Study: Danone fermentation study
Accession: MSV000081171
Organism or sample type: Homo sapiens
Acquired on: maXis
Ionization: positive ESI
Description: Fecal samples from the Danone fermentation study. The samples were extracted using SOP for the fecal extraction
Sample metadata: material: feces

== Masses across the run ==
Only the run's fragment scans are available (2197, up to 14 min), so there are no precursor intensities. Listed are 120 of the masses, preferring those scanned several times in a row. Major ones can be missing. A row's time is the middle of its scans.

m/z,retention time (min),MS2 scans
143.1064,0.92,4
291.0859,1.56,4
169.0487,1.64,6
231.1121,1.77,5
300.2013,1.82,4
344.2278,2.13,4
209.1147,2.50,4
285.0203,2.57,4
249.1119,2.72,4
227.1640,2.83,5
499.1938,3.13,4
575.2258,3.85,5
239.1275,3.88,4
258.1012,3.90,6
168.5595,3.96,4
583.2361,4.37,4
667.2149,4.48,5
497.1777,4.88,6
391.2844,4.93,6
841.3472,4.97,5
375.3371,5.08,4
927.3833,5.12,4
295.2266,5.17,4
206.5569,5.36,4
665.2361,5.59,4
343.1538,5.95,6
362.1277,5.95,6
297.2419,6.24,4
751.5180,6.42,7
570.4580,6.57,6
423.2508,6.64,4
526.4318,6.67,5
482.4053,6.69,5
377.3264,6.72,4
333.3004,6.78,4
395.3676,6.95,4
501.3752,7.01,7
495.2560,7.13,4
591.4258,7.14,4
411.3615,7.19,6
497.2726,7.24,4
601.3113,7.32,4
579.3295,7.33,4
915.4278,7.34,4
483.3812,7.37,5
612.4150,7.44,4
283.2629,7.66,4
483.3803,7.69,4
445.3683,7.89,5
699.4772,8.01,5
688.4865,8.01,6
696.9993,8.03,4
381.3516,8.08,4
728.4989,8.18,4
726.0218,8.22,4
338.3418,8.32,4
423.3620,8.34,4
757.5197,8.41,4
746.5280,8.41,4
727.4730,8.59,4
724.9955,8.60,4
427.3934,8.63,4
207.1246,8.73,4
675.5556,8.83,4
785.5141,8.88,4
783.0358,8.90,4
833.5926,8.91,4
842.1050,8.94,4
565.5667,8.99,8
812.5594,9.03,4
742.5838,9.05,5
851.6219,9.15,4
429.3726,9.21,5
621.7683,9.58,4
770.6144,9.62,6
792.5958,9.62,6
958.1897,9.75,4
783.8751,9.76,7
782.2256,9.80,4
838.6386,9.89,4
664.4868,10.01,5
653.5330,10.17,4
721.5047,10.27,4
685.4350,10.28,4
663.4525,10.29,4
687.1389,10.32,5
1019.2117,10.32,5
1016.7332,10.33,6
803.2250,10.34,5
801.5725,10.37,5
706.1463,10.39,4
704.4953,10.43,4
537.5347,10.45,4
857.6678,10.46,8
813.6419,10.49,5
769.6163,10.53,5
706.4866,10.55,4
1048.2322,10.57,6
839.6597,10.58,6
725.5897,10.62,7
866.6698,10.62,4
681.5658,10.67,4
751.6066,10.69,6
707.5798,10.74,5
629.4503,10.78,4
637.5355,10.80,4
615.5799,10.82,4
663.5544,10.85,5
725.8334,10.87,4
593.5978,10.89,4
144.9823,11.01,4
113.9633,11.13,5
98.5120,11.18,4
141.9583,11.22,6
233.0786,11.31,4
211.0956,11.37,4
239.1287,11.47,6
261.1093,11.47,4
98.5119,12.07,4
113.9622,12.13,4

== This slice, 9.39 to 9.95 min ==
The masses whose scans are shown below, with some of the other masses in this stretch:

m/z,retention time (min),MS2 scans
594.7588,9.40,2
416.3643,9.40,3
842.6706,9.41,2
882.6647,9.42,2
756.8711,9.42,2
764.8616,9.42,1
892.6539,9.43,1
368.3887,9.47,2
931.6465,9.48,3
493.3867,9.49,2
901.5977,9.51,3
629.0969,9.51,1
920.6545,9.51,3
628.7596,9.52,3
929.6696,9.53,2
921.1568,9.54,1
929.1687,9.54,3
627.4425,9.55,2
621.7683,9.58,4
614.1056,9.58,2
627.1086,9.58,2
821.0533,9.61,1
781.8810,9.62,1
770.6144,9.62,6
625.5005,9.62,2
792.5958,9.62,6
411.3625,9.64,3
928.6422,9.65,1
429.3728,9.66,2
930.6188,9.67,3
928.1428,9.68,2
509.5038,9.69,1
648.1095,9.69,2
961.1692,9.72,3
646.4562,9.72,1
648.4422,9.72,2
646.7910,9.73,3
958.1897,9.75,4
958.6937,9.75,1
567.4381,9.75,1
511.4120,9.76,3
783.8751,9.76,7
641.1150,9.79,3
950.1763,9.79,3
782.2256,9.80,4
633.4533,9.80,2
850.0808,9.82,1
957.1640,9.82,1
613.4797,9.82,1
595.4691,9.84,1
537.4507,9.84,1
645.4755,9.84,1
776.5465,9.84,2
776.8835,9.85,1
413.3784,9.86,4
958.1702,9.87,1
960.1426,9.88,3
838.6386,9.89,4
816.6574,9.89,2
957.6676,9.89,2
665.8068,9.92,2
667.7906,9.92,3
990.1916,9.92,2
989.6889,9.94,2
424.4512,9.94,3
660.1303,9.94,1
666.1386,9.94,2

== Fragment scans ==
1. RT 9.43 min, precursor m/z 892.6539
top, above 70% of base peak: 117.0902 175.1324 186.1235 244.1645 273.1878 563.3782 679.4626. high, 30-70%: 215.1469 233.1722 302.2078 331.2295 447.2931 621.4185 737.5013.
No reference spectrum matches. Formula: undetermined.

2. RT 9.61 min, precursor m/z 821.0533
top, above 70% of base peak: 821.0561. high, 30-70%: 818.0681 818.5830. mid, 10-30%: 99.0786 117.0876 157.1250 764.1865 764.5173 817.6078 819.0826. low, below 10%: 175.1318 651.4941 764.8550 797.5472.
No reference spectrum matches. Formula: undetermined.

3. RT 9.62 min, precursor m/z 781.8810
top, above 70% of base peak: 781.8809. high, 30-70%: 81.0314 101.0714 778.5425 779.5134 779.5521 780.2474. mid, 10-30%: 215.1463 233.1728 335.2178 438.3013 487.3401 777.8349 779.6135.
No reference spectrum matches. Formula: undetermined. Low-mass fragments fit 101.0714 C4H9N2O+.

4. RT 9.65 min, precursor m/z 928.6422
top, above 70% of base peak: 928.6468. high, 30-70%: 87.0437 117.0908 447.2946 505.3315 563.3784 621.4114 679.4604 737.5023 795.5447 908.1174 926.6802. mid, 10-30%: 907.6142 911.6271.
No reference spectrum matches. Formula: undetermined. Low-mass fragments fit 87.0437 C4H7O2+.

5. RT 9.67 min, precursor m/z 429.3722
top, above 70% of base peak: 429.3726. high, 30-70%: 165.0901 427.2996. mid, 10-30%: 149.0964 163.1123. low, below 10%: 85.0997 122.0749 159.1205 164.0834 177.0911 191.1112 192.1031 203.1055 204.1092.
Ion formula C29H49O2+; adduct and structure open. This scan alone may not settle the call. Estimated probability 0.97.
Peak formulas, by exact mass:
- m/z 429.3726 C29H49O2+ precursor
- m/z 203.1055 C13H15O2+
- m/z 177.0911 C11H13O2+
- m/z 165.0901 C10H13O2+
- m/z 164.0834 C10H12O2+•
- m/z 163.1123 C11H15O+
- m/z 149.0964 C10H13O+

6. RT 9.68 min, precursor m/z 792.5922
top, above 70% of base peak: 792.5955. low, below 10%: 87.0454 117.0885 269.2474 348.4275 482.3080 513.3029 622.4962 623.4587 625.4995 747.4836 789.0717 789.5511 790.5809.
Ion formula probably C44H83NNaO9+. Another ion of the same compound would help confirm this.

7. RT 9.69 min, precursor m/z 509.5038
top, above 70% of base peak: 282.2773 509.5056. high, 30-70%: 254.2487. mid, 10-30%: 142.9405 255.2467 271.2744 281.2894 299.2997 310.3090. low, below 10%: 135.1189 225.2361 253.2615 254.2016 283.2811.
[M+H]+ of C32H64N2O2; a weak lead is N-[2-(tetradecanoylamino)ethyl]hexadecanamide, CCCCCCCCCCCCCCCC(=O)NCCNC(=O)CCCCCCCCCCCCC or something close to it. This scan alone may not settle the call. Estimated probability 0.61.
Peak formulas, by exact mass:
- m/z 509.5056 C32H65N2O2+ precursor
- m/z 310.3090 C20H40NO+
- m/z 282.2773 C18H36NO+
- m/z 271.2744 C16H35N2O+
- m/z 254.2487 C16H32NO+

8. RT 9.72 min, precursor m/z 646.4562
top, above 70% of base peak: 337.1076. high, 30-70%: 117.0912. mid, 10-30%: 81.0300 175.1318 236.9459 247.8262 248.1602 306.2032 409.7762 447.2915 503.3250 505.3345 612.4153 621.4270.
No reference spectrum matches. Formula: undetermined. Low-mass fragments fit 117.0912 C6H13O2+.

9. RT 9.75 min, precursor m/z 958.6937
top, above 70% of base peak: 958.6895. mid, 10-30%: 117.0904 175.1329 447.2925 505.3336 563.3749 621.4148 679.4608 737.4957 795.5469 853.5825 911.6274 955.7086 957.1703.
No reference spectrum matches. Formula: undetermined.

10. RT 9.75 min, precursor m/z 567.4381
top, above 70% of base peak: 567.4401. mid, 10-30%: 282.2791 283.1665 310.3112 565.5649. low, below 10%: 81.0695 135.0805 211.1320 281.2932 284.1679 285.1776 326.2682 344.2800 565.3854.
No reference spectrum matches. Formula: undetermined. Low-mass fragments fit 135.0805 C9H11O+, 81.0695 C6H9+.

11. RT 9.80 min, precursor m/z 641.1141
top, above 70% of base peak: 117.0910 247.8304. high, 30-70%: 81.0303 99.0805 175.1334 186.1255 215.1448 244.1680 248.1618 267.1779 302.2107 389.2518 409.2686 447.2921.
Ion formula probably C30H25O16+. This scan alone may not settle the call. Some main peaks are unassigned, so the spectrum may be mixed.

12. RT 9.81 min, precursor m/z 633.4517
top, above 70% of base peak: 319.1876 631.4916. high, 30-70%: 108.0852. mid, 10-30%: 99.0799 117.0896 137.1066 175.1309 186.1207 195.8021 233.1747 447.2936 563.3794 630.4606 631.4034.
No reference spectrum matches. Formula: undetermined. Low-mass fragments fit 137.1066 C8H13N2+.

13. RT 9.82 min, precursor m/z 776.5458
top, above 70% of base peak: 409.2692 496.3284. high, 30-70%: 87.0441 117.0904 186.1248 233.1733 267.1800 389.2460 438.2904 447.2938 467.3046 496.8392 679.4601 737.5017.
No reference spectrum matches. Formula: undetermined. Low-mass fragments fit 87.0441 C4H7O2+.

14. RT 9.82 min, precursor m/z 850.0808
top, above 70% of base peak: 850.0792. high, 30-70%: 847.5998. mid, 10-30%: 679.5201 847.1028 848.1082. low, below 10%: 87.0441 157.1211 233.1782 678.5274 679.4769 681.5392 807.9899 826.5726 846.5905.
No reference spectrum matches. Formula: undetermined. Low-mass fragments fit 87.0441 C4H7O2+.

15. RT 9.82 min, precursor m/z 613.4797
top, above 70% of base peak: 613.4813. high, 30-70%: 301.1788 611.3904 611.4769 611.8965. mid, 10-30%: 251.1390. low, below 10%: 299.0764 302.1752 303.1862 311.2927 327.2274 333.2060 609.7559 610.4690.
Ion formula probably C39H65O5+. This scan alone may not settle the call.

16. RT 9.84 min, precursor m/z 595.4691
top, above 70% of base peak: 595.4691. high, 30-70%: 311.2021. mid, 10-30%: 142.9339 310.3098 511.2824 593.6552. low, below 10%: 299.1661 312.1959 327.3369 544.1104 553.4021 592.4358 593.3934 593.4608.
Ion formula probably C39H63O4+. This scan alone may not settle the call.

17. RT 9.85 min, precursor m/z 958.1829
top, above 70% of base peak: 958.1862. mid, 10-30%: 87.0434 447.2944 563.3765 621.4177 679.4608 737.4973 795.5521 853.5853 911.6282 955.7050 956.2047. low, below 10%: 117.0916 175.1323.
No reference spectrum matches. Formula: undetermined. Low-mass fragments fit 117.0916 C6H13O2+, 87.0434 C4H7O2+.

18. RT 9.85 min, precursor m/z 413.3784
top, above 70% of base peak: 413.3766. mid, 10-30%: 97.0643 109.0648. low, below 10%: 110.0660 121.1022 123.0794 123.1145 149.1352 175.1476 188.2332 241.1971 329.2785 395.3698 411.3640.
Ion formula probably C29H49O+.

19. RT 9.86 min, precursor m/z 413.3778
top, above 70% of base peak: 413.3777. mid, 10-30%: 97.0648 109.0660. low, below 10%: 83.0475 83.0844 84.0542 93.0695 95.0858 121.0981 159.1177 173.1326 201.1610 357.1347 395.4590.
Ion formula C29H49O+; adduct and structure open.

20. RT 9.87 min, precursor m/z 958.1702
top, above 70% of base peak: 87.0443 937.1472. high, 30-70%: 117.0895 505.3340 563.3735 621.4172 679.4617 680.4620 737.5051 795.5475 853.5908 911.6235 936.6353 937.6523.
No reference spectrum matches. Formula: undetermined. Low-mass fragments fit 87.0443 C4H7O2+.

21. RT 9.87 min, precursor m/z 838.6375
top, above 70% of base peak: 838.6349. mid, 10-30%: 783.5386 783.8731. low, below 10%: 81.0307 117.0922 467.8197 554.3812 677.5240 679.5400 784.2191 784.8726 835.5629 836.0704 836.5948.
Ion formula C46H89NNaO10+; adduct and structure open. Another ion of the same compound would help confirm this.

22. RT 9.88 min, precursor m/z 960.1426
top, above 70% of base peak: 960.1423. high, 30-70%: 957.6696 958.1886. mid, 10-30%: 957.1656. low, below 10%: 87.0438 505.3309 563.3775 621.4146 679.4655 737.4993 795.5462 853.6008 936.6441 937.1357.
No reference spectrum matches. Formula: undetermined. Low-mass fragments fit 87.0438 C4H7O2+.

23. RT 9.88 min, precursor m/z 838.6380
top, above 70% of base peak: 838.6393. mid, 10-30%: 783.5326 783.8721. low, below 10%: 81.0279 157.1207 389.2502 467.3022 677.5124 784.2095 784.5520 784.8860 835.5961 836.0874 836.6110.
Ion formula C46H89NNaO10+; adduct and structure open. Another ion of the same compound would help confirm this.

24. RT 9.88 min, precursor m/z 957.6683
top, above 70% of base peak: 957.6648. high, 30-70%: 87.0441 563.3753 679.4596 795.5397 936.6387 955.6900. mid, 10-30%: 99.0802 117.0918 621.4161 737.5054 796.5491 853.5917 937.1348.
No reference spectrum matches. Formula: undetermined. Low-mass fragments fit 117.0918 C6H13O2+, 87.0441 C4H7O2+.

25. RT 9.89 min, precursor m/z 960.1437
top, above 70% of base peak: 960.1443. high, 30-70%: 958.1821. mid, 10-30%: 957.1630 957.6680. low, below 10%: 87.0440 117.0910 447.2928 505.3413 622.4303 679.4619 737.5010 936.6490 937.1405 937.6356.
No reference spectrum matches. Formula: undetermined. Low-mass fragments fit 117.0910 C6H13O2+, 87.0440 C4H7O2+.

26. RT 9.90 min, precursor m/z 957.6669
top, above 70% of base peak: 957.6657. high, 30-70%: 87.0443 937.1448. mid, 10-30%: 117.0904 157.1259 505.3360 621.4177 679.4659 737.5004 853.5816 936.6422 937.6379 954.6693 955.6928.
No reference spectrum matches. Formula: undetermined. Low-mass fragments fit 87.0443 C4H7O2+.

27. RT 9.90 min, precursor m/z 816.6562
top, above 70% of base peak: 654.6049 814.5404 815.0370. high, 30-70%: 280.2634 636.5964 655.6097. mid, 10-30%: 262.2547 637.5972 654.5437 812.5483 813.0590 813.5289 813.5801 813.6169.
Ion formula C46H90NO10+; adduct and structure open. This scan alone may not settle the call.

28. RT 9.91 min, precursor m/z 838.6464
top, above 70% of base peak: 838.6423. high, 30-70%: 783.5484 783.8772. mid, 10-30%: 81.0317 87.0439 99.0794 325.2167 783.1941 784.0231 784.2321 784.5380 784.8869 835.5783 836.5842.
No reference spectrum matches. Formula: undetermined. Low-mass fragments fit 87.0439 C4H7O2+.

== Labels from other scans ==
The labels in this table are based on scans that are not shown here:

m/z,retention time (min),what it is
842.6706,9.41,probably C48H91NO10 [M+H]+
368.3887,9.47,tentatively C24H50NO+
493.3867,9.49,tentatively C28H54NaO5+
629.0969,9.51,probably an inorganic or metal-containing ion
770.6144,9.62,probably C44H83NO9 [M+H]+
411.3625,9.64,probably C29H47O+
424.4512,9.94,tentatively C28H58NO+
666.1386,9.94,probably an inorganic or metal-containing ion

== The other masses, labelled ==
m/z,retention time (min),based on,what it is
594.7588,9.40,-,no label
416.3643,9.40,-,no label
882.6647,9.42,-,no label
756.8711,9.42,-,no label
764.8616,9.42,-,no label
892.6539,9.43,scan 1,no label
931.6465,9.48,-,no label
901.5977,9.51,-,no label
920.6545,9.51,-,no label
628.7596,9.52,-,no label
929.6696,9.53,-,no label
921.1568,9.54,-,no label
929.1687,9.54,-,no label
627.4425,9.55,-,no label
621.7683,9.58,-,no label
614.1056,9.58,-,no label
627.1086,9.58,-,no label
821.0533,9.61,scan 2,no label
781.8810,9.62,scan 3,no label
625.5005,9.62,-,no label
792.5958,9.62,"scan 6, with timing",probably [M+Na]+ of the molecule that gives 770.6144 (C44H83NO9)
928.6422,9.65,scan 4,no label
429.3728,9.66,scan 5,probably C29H49O2+
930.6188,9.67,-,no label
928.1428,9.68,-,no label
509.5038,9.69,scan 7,"tentatively N-[2-(tetradecanoylamino)ethyl]hexadecanamide or an isomer, C32H64N2O2 [M+H]+, usually a lab contaminant"
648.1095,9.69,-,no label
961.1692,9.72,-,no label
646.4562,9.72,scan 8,no label
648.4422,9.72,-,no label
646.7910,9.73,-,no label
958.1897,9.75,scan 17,no label
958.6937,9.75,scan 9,no label
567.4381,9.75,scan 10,no label
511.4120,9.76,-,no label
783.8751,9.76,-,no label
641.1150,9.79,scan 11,tentatively C30H25O16+ (the spectrum may be mixed)
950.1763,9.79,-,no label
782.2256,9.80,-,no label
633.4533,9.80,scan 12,no label
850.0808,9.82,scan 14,no label
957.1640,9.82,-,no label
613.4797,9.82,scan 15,tentatively C39H65O5+
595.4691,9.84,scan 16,tentatively C39H63O4+
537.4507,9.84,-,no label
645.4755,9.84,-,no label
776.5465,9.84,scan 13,no label
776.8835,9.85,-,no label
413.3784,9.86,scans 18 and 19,tentatively C29H49O+
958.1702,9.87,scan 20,no label
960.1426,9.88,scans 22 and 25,no label
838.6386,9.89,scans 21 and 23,probably C46H89NNaO10+
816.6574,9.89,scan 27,probably C46H90NO10+
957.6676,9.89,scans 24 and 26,no label
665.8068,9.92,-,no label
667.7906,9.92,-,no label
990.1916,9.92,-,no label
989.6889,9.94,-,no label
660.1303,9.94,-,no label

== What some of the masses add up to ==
- At 9.62 min, 2 masses probably come from one molecule, C44H83NO9: 770.6144 [M+H]+ and 792.5958 [M+Na]+.